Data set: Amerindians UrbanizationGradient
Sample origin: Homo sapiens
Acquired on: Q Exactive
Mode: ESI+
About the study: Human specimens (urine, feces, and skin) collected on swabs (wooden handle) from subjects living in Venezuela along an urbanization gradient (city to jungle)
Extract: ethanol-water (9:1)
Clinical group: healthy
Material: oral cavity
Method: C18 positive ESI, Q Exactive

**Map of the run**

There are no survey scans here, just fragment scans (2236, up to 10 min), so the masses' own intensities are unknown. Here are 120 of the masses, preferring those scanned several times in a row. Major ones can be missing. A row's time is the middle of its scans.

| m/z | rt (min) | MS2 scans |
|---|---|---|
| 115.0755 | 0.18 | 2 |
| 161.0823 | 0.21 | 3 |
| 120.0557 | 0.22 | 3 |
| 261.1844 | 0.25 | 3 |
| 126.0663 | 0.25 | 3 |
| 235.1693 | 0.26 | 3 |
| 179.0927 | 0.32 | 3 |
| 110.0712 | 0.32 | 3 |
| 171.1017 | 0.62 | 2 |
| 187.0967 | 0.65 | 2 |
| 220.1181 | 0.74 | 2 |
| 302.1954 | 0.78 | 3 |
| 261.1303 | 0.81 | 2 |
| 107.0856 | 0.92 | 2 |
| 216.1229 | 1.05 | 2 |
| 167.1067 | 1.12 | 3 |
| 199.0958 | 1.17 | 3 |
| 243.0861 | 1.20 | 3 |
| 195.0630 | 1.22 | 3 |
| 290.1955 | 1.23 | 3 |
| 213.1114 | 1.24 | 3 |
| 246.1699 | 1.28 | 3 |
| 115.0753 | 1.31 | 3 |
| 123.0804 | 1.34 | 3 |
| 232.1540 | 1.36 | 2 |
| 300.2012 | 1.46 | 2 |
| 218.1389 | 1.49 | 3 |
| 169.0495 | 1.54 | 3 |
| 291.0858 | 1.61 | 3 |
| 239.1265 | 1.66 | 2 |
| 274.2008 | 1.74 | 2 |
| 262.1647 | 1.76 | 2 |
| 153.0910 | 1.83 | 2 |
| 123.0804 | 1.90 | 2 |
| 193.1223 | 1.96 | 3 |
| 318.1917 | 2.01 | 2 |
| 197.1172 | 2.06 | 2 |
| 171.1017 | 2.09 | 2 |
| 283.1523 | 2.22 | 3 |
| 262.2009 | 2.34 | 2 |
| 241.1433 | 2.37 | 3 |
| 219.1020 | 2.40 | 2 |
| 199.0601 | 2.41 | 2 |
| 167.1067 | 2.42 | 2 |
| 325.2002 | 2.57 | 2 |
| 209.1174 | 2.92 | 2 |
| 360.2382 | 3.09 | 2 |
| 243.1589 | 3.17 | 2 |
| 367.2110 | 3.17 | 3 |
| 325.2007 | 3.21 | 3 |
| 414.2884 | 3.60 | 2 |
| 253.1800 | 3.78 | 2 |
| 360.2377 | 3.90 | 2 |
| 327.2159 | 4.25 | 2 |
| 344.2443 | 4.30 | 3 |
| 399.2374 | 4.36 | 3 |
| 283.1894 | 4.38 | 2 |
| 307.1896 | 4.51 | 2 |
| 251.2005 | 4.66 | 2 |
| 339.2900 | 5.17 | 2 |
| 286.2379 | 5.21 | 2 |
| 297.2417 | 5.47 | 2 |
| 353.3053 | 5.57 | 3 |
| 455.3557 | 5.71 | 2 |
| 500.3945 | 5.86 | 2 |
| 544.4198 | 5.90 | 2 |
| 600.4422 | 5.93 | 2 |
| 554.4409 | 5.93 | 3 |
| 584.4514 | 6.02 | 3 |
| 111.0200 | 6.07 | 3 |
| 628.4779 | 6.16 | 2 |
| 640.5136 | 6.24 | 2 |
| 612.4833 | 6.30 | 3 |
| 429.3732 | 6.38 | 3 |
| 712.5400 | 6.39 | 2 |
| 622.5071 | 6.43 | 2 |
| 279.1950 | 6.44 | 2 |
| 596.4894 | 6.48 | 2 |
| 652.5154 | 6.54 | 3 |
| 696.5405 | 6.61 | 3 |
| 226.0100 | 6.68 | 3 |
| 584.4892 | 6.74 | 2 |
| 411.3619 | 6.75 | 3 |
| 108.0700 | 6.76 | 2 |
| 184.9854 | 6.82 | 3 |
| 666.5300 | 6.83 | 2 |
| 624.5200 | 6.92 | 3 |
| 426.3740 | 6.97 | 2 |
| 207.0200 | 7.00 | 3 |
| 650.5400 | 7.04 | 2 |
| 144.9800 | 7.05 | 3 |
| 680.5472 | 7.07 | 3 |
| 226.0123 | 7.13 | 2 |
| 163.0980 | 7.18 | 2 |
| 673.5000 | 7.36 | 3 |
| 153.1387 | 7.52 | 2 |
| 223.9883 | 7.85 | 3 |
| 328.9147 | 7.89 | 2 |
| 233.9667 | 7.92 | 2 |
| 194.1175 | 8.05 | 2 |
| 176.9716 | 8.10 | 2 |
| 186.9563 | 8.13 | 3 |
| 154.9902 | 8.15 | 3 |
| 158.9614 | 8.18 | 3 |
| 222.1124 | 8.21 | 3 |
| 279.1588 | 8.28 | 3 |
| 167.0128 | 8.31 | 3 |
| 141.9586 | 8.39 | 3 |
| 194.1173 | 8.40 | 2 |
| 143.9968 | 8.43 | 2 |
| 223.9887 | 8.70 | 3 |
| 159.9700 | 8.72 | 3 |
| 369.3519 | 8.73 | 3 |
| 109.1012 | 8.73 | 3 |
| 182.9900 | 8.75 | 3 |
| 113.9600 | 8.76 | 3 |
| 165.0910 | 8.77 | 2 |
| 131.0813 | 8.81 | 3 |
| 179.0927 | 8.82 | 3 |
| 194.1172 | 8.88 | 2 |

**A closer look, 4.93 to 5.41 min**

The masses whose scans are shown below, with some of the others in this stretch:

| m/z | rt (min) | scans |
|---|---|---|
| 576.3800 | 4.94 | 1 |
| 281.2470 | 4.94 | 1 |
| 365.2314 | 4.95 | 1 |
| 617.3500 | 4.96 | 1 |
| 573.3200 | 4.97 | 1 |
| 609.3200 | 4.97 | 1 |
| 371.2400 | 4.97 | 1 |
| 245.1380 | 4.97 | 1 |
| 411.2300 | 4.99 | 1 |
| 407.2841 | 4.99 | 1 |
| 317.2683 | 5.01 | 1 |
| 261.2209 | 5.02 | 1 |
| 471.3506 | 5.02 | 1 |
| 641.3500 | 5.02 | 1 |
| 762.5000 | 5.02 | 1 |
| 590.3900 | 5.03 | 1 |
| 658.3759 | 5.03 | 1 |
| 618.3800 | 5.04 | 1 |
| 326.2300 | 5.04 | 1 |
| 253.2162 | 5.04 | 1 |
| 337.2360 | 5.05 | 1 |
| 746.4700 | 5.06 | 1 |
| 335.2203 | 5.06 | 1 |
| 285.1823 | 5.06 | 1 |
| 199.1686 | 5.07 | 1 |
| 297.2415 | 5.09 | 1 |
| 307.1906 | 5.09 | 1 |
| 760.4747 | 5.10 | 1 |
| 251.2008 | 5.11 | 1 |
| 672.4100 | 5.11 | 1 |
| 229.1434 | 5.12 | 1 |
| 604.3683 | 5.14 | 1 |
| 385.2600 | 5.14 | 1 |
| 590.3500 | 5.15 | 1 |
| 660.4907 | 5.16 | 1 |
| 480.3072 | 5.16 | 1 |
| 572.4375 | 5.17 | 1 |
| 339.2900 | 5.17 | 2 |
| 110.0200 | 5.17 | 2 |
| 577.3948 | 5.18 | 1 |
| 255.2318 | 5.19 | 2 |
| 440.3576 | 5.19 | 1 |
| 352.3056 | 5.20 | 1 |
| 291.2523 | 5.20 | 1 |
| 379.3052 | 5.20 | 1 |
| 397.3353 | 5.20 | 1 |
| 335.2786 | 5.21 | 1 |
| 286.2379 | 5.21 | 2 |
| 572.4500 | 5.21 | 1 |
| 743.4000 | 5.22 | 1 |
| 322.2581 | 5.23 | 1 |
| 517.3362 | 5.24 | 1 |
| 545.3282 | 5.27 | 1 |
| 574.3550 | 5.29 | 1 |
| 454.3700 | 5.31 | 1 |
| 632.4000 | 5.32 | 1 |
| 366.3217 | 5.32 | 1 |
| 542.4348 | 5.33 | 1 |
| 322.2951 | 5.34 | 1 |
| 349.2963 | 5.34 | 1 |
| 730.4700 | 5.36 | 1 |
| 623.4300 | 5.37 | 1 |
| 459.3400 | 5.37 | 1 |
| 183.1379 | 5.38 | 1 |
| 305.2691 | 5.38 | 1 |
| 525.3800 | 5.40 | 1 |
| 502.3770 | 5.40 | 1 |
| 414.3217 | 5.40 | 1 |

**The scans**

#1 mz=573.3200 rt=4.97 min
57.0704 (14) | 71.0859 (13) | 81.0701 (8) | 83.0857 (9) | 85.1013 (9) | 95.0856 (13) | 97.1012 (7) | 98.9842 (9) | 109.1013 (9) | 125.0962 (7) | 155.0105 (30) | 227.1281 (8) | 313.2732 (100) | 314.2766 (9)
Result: Fragments with one fitting formula: 109.1013 C8H13+, 97.1012 C7H13+, 95.0856 C7H11+, 85.1013 C6H13+, 83.0857 C6H11+, 81.0701 C6H9+, 71.0859 C5H11+, 57.0704 C4H9+. Ranked ion formulas (unconfirmed): C29H50O9P+, score 0.15.

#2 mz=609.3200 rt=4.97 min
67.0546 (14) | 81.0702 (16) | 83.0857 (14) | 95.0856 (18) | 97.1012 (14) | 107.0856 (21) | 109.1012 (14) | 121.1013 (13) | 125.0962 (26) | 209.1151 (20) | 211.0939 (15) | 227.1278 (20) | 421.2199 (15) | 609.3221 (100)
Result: Fragments with one fitting formula: 109.1012 C8H13+, 107.0856 C8H11+, 97.1012 C7H13+, 95.0856 C7H11+, 83.0857 C6H11+, 81.0702 C6H9+, 67.0546 C5H7+.

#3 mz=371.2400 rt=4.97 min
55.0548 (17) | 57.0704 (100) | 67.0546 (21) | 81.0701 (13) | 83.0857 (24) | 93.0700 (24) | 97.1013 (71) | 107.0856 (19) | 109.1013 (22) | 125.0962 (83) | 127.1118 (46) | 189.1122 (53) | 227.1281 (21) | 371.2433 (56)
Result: Tentative composition C20H35O6+. Confidence 0.88.
Peaks: 371.2433 = precursor; 227.1281 = C12H19O4+; 189.1122 = C9H17O4+; 127.1118 = C8H15O+; 109.1013 = C8H13+; 107.0856 = C8H11+; 97.1013 = C7H13+; 93.0700 = C7H9+; 83.0857 = C6H11+; 81.0701 = C6H9+; 67.0546 = C5H7+; 57.0704 = C4H9+; 55.0548 = C4H7+

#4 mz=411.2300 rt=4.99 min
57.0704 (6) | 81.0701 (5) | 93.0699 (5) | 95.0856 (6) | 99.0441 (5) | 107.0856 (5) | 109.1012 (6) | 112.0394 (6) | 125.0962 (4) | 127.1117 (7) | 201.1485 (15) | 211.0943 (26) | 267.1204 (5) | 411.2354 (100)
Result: Fragments with one fitting formula: 112.0394 C5H6NO2+, 109.1012 C8H13+, 107.0856 C8H11+, 95.0856 C7H11+, 93.0699 C7H9+, 81.0701 C6H9+, 57.0704 C4H9+.

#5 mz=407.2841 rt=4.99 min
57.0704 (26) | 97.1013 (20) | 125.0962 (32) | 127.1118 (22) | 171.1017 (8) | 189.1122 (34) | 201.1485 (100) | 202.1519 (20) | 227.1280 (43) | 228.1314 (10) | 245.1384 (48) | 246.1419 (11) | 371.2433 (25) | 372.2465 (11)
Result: Tentative composition C20H40NO7+.

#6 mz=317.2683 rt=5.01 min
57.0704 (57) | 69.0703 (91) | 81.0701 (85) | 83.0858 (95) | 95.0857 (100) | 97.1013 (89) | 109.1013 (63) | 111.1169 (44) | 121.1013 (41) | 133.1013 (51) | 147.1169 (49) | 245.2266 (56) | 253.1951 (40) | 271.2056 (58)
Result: [M+H]+ of C18H36O4; probably 9,10-Dihydroxystearic acid, CCCCCCCCC(O)C(O)CCCCCCCC(=O)O or a near isomer. Confidence 0.82. Class: Fatty Acyls.
Peaks: 245.2266 = C18H29+; 147.1169 = C11H15+; 111.1169 = C8H15+; 109.1013 = C8H13+; 97.1013 = C7H13+; 95.0857 = C7H11+; 83.0858 = C6H11+; 81.0701 = C6H9+; 69.0703 = C5H9+; 57.0704 = C4H9+

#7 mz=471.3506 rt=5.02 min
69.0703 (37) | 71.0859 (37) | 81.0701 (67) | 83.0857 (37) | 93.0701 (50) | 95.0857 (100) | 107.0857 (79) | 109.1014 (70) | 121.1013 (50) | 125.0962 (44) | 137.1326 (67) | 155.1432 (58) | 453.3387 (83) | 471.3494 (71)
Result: Ranked ion formulas (unconfirmed): C27H51O4S+, score 0.75. Under C27H51O4S+: peaks explained: 453.3387 C27H49O3S+, 155.1432 C10H19O+, 137.1326 C10H17+, 109.1014 C8H13+, 107.0857 C8H11+, 95.0857 C7H11+, 93.0701 C7H9+, 83.0857 C6H11+, 81.0701 C6H9+, 71.0859 C5H11+, 69.0703 C5H9+.

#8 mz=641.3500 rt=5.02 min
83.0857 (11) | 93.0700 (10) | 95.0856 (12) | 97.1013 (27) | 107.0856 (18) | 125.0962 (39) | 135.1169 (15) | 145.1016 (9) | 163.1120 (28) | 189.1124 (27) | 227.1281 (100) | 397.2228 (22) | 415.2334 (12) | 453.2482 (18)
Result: Tentative composition C31H54NaO12+. This ion alone may not settle the call. Confidence 0.80.
Peaks: 415.2334 = C21H35O8+; 397.2228 = C21H33O7+; 227.1281 = C12H19O4+; 189.1124 = C9H17O4+; 163.1120 = C11H15O+; 145.1016 = C11H13+; 135.1169 = C10H15+; 107.0856 = C8H11+; 97.1013 = C7H13+; 95.0856 = C7H11+; 93.0700 = C7H9+; 83.0857 = C6H11+

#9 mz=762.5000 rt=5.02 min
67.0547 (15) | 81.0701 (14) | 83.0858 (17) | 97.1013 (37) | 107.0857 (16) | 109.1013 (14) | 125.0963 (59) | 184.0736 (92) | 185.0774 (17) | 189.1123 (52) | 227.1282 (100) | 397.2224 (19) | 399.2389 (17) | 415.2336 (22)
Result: Fragments with one fitting formula: 109.1013 C8H13+, 107.0857 C8H11+, 97.1013 C7H13+, 83.0858 C6H11+, 81.0701 C6H9+, 67.0547 C5H7+.

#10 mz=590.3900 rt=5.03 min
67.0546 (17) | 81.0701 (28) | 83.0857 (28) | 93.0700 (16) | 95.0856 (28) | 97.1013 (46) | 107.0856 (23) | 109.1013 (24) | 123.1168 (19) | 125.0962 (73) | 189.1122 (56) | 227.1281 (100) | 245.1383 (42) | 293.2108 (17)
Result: Ranked ion formulas (unconfirmed): C30H56NO10+, score 0.74. Under C30H56NO10+: assigned product ions: 293.2108 C18H29O3+, 245.1383 C12H21O5+, 227.1281 C12H19O4+, 189.1122 C9H17O4+, 123.1168 C9H15+, 109.1013 C8H13+, 107.0856 C8H11+, 97.1013 C7H13+, 95.0856 C7H11+, 93.0700 C7H9+, 83.0857 C6H11+, 81.0701 C6H9+, 67.0546 C5H7+.

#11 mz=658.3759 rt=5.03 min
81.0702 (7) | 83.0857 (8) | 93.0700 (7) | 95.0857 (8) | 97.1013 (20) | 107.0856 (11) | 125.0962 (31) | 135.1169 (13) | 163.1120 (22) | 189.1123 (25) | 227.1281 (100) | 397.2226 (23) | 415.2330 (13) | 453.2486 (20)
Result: Fragments with one fitting formula: 163.1120 C11H15O+, 135.1169 C10H15+, 107.0856 C8H11+, 97.1013 C7H13+, 95.0857 C7H11+, 93.0700 C7H9+, 83.0857 C6H11+, 81.0702 C6H9+. Ranked ion formulas (unconfirmed): C33H56NO12+, score 0.12.

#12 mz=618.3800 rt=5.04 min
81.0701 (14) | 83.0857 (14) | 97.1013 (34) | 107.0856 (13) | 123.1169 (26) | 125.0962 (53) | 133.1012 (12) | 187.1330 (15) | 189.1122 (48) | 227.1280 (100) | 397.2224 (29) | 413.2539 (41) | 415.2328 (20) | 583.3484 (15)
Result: Tentative composition C31H56NO11+.
Peaks: 583.3484 = C31H51O10+ (loss of H2O + NH3); 415.2328 = C21H35O8+; 413.2539 = C22H37O7+; 397.2224 = C21H33O7+; 227.1280 = C12H19O4+; 189.1122 = C9H17O4+; 187.1330 = C10H19O3+; 123.1169 = C9H15+; 107.0856 = C8H11+; 97.1013 = C7H13+; 83.0857 = C6H11+; 81.0701 = C6H9+

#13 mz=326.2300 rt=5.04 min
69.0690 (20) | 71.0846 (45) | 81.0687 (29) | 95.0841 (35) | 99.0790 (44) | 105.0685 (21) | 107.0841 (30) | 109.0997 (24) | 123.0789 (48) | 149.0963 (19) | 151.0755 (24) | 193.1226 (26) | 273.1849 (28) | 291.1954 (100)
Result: No annotation.

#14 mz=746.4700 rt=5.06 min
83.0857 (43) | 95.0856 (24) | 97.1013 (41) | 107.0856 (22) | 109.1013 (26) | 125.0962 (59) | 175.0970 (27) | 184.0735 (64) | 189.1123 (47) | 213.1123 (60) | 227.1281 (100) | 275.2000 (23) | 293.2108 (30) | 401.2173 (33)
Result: Fragments with one fitting formula: 109.1013 C8H13+, 107.0856 C8H11+, 97.1013 C7H13+, 95.0856 C7H11+, 83.0857 C6H11+.

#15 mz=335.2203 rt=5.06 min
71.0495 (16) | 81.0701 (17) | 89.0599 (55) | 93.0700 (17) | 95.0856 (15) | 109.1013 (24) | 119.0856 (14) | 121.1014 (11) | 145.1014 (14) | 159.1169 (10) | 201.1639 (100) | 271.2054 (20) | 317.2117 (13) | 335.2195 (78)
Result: Neutral losses: CH2O2 + H2O to 271.2054. Ranked ion formulas (unconfirmed): C20H31O4+, score 0.90. Under C20H31O4+: fragment formulas: 317.2117 C20H29O3+, 271.2054 C19H27O+, 201.1639 C15H21+, 159.1169 C12H15+, 145.1014 C11H13+, 119.0856 C9H11+, 109.1013 C8H13+, 95.0856 C7H11+, 93.0700 C7H9+, 81.0701 C6H9+, 71.0495 C4H7O+. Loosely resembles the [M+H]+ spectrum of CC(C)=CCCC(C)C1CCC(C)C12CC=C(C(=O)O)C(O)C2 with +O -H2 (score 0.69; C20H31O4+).

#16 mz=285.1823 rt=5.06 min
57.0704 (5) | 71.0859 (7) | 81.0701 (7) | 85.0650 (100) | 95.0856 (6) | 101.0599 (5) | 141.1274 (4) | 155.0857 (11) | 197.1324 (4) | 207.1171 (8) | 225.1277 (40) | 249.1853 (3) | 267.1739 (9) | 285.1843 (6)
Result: Tentative composition C19H25O2+. Confidence 0.79.
Peaks: 285.1843 = precursor; 267.1739 = C19H23O+ (loss of H2O); 225.1277 = C16H17O+ (loss of C3H8O); 207.1171 = C16H15+; 197.1324 = C15H17+ (loss of C4H8O2); 155.0857 = C12H11+; 101.0599 = C5H9O2+; 95.0856 = C7H11+; 85.0650 = C5H9O+; 81.0701 = C6H9+; 71.0859 = C5H11+; 57.0704 = C4H9+

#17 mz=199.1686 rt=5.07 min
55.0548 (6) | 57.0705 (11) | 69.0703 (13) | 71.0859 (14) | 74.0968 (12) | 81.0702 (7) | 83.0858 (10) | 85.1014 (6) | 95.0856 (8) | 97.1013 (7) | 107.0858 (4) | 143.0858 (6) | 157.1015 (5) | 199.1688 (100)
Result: Ion C12H23O2+, likely [M+H]+ of C12H22O2; structure open. Confidence 0.74.
Peaks: 199.1688 = precursor; 107.0858 = C8H11+; 97.1013 = C7H13+; 95.0856 = C7H11+; 85.1014 = C6H13+; 83.0858 = C6H11+; 81.0702 = C6H9+; 71.0859 = C5H11+; 69.0703 = C5H9+; 57.0705 = C4H9+; 55.0548 = C4H7+

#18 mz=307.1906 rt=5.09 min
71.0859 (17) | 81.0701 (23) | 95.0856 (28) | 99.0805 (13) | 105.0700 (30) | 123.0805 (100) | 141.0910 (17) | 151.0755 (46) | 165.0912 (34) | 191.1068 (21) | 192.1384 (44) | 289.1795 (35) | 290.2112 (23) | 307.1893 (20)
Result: Composition C18H27O4+; not identified further. A better scan would help confirm this. Confidence 0.98.
Peaks: 307.1893 = precursor; 289.1795 = C18H25O3+ (loss of H2O); 191.1068 = C12H15O2+; 165.0912 = C10H13O2+; 151.0755 = C9H11O2+; 141.0910 = C8H13O2+; 105.0700 = C8H9+; 99.0805 = C6H11O+; 95.0856 = C7H11+; 81.0701 = C6H9+; 71.0859 = C5H11+

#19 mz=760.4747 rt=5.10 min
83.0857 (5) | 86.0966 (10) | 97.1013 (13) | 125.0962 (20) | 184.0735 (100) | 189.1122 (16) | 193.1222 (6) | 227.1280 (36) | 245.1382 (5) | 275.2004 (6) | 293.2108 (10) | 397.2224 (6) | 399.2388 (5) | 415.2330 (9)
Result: Fragments with one fitting formula: 97.1013 C7H13+, 86.0966 C5H12N+, 83.0857 C6H11+.

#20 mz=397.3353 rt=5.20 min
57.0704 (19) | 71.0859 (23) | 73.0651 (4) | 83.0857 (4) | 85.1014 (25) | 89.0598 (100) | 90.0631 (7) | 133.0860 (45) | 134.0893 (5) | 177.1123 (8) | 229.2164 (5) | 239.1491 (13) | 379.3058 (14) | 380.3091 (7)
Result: Ion C20H46NO6+, likely [M+NH4]+ of C20H42O6; structure open. Confidence 0.85. Class: Organooxygen compounds. What was isolated is the M+1 isotope of that ion.

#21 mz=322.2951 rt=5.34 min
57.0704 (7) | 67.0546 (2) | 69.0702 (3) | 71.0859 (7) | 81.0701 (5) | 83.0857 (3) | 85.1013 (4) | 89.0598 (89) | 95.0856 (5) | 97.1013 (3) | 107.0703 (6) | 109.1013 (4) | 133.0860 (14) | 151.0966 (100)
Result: [M+NH4]+ of C17H36O4; a weak lead is 2-[2-(2-undecoxyethoxy)ethoxy]ethanol, CCCCCCCCCCCOCCOCCOCCO or something close to it. Confidence 0.70. Class: Organooxygen compounds.
Peaks: 151.0966 = C6H15O4+; 107.0703 = C4H11O3+; 95.0856 = C7H11+; 85.1013 = C6H13+; 81.0701 = C6H9+; 71.0859 = C5H11+; 57.0704 = C4H9+

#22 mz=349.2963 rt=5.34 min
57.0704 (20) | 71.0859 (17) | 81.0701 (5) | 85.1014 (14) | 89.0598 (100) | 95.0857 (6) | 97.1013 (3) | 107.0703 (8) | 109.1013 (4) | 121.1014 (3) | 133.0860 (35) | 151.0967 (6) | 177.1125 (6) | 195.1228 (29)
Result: [M+H]+ of C19H40O5; a weak lead is 2-[2-[2-(2-undecoxyethoxy)ethoxy]ethoxy]ethanol, CCCCCCCCCCCOCCOCCOCCOCCO or something close to it. Confidence 0.53. Class: Organooxygen compounds.
Peaks: 195.1228 = C8H19O5+; 151.0967 = C6H15O4+; 107.0703 = C4H11O3+; 95.0857 = C7H11+; 85.1014 = C6H13+; 81.0701 = C6H9+; 71.0859 = C5H11+; 57.0704 = C4H9+

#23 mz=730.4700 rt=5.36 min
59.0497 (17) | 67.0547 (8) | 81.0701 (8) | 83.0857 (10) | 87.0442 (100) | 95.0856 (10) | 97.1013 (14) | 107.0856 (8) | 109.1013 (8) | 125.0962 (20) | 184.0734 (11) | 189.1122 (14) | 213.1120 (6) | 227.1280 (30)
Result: Fragments with one fitting formula: 109.1013 C8H13+, 107.0856 C8H11+, 97.1013 C7H13+, 95.0856 C7H11+, 87.0442 C4H7O2+, 83.0857 C6H11+, 81.0701 C6H9+, 67.0547 C5H7+, 59.0497 C3H7O+. Ranked ion formulas (unconfirmed): C45H64NO7+, score 0.09.

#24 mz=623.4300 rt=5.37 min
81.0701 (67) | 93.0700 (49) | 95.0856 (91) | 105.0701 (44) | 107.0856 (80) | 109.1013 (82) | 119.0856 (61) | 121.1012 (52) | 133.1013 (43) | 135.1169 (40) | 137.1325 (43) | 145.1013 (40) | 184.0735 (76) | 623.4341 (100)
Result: Ranked ion formulas (unconfirmed): C39H59O6+, score 0.80. Top candidate: [M+H]+ of C39H58O6. Under C39H59O6+: fragment formulas: 145.1013 C11H13+, 137.1325 C10H17+, 135.1169 C10H15+, 119.0856 C9H11+, 109.1013 C8H13+, 107.0856 C8H11+, 105.0701 C8H9+, 95.0856 C7H11+, 93.0700 C7H9+, 81.0701 C6H9+.

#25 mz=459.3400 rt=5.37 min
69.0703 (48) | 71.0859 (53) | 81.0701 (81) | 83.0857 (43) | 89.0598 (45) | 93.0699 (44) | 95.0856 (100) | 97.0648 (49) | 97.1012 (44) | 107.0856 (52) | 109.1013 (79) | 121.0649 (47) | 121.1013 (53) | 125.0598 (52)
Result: Fragments with one fitting formula: 109.1013 C8H13+, 107.0856 C8H11+, 97.1012 C7H13+, 95.0856 C7H11+, 93.0699 C7H9+, 89.0598 C4H9O2+, 83.0857 C6H11+, 81.0701 C6H9+, 71.0859 C5H11+, 69.0703 C5H9+. Often a marker: 89.0598 (polyethylene glycol unit); isomers are possible.

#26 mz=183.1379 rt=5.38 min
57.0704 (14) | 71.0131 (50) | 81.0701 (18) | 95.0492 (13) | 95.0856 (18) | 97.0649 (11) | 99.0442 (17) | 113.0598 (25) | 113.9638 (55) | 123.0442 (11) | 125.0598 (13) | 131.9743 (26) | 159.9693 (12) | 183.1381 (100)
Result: Ion C11H19O2+, likely [M+H]+ of C11H18O2; structure open. Confidence 0.74.
Peaks: 183.1381 = precursor; 125.0598 = C7H9O2+ (loss of C4H10); 113.0598 = C6H9O2+ (loss of C5H10); 99.0442 = C5H7O2+ (loss of C6H12); 97.0649 = C6H9O+ (loss of C5H10O); 95.0856 = C7H11+ (loss of C4H8O2); 95.0492 = C6H7O+ (loss of C5H12O); 81.0701 = C6H9+; 71.0131 = C3H3O2+; 57.0704 = C4H9+

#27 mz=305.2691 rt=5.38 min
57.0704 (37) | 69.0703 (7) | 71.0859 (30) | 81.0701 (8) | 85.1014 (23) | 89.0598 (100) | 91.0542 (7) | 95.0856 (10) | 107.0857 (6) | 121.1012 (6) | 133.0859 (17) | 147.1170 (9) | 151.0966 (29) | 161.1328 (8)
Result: Comes out with scan 21, and together they fit one molecule, C17H36O4, as [M+NH4]+ there and [M+H]+ here. [M+H]+ of C17H36O4; a weak lead is 2-[2-(2-undecoxyethoxy)ethoxy]ethanol, CCCCCCCCCCCOCCOCCOCCO or something close to it. Confidence 0.62. Class: Organooxygen compounds.
Peaks: 161.1328 = C12H17+; 151.0966 = C6H15O4+; 147.1170 = C11H15+; 107.0857 = C8H11+; 95.0856 = C7H11+; 91.0542 = C7H7+; 85.1014 = C6H13+; 81.0701 = C6H9+; 71.0859 = C5H11+; 69.0703 = C5H9+; 57.0704 = C4H9+

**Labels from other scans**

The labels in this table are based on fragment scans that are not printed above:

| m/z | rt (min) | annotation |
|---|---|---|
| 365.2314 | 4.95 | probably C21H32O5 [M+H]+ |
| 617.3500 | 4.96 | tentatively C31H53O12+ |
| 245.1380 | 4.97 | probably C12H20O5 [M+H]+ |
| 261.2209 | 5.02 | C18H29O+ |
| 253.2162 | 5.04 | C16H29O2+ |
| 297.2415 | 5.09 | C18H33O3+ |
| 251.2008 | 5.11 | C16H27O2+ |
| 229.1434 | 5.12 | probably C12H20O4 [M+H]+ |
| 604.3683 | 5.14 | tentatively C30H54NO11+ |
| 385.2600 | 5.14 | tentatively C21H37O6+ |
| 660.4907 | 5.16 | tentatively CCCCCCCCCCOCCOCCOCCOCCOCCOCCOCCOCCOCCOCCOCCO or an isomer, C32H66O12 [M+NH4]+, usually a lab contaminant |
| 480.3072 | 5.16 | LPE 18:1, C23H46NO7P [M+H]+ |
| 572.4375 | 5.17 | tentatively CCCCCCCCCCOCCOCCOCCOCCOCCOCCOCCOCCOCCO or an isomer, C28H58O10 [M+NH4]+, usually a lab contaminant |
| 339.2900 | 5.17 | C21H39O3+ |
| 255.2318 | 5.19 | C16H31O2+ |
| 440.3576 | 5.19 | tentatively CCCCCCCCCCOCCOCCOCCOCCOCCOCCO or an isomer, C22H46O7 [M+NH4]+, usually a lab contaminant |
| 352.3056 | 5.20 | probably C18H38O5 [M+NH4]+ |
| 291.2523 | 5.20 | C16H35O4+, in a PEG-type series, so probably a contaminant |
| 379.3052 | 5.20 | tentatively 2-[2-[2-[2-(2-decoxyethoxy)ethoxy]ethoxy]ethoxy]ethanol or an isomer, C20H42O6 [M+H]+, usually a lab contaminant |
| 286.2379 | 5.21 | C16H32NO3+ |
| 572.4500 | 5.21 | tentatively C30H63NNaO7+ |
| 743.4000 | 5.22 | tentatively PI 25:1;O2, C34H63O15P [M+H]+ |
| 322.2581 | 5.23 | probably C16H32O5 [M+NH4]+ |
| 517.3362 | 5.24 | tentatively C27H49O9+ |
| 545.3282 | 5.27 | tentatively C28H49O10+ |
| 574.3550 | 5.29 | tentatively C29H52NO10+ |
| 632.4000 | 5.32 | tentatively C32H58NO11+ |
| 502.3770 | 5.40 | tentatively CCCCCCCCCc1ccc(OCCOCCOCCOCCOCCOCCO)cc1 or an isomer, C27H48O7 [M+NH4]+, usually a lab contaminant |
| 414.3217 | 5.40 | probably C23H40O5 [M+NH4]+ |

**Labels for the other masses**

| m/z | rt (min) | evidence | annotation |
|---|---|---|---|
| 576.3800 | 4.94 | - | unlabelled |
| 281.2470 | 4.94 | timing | probably [M+H-2H2O]+ of the molecule that gives 317.2683 (likely 9,10-Dihydroxystearic acid or an isomer) |
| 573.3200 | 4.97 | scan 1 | unlabelled |
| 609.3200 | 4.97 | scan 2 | unlabelled |
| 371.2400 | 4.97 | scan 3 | tentatively C20H35O6+ |
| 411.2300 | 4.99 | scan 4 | unlabelled |
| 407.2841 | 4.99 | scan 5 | perhaps an isotope peak of C20H40NO7+ |
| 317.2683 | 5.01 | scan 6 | likely 9,10-Dihydroxystearic acid or an isomer, C18H36O4 [M+H]+ |
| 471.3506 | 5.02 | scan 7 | unlabelled |
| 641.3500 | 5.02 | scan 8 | tentatively C31H54NaO12+ |
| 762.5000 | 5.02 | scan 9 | unlabelled |
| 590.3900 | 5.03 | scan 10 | unlabelled |
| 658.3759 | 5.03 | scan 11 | unlabelled |
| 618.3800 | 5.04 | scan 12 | tentatively C31H56NO11+ |
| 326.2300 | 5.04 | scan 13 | unlabelled |
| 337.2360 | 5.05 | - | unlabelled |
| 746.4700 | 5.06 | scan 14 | unlabelled |
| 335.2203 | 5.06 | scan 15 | unlabelled |
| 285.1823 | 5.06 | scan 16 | tentatively C19H25O2+ |
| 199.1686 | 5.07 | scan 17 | probably C12H22O2 [M+H]+ |
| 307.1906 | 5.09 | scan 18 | probably C18H27O4+ |
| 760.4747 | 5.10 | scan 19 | unlabelled |
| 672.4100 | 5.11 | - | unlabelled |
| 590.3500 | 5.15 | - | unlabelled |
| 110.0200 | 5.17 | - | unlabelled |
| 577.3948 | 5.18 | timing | probably [M+Na]+ of the molecule that gives 572.4375 (tentatively CCCCCCCCCCOCCOCCOCCOCCOCCOCCOCCOCCOCCO or an isomer), usually a lab contaminant |
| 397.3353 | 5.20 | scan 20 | perhaps an isotope peak of C20H46NO6+ |
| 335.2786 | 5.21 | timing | probably [M+H]+ of the molecule that gives 352.3056 (C18H38O5) |
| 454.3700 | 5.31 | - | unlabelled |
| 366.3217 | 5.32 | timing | probably [M+NH4]+ of the molecule that gives 349.2963 (C19H40O5), usually a lab contaminant |
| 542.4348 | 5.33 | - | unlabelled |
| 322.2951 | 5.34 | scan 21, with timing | probably [M+NH4]+ of the molecule that gives 305.2691 (tentatively 2-[2-(2-undecoxyethoxy)ethoxy]ethanol or an isomer), usually a lab contaminant |
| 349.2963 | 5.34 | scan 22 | tentatively 2-[2-[2-(2-undecoxyethoxy)ethoxy]ethoxy]ethanol or an isomer, C19H40O5 [M+H]+, usually a lab contaminant |
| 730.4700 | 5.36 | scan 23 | unlabelled |
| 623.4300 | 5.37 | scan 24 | unlabelled |
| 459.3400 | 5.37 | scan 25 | unlabelled |
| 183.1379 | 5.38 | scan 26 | probably C11H18O2 [M+H]+ |
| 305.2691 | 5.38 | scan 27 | tentatively 2-[2-(2-undecoxyethoxy)ethoxy]ethanol or an isomer, C17H36O4 [M+H]+, usually a lab contaminant |
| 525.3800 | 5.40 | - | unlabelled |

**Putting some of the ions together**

- At 5.01 min, 2 masses probably come from one molecule, likely 9,10-Dihydroxystearic acid or an isomer (C18H36O4): 317.2683 [M+H]+ and 281.2470 [M+H-2H2O]+.
- At 5.17 min, 2 masses probably come from one molecule, tentatively CCCCCCCCCCOCCOCCOCCOCCOCCOCCOCCOCCOCCO or an isomer (C28H58O10), usually a lab contaminant: 572.4375 [M+NH4]+ and 577.3948 [M+Na]+.
- At 5.20 min, 2 masses probably come from one molecule, C18H38O5: 352.3056 [M+NH4]+ and 335.2786 [M+H]+.
- At 5.34 min, 2 masses probably come from one molecule, tentatively 2-[2-[2-(2-undecoxyethoxy)ethoxy]ethoxy]ethanol or an isomer (C19H40O5), usually a lab contaminant: 349.2963 [M+H]+ and 366.3217 [M+NH4]+.
- At 5.38 min, 2 masses probably come from one molecule, tentatively 2-[2-(2-undecoxyethoxy)ethoxy]ethanol or an isomer (C17H36O4), usually a lab contaminant: 305.2691 [M+H]+ and 322.2951 [M+NH4]+.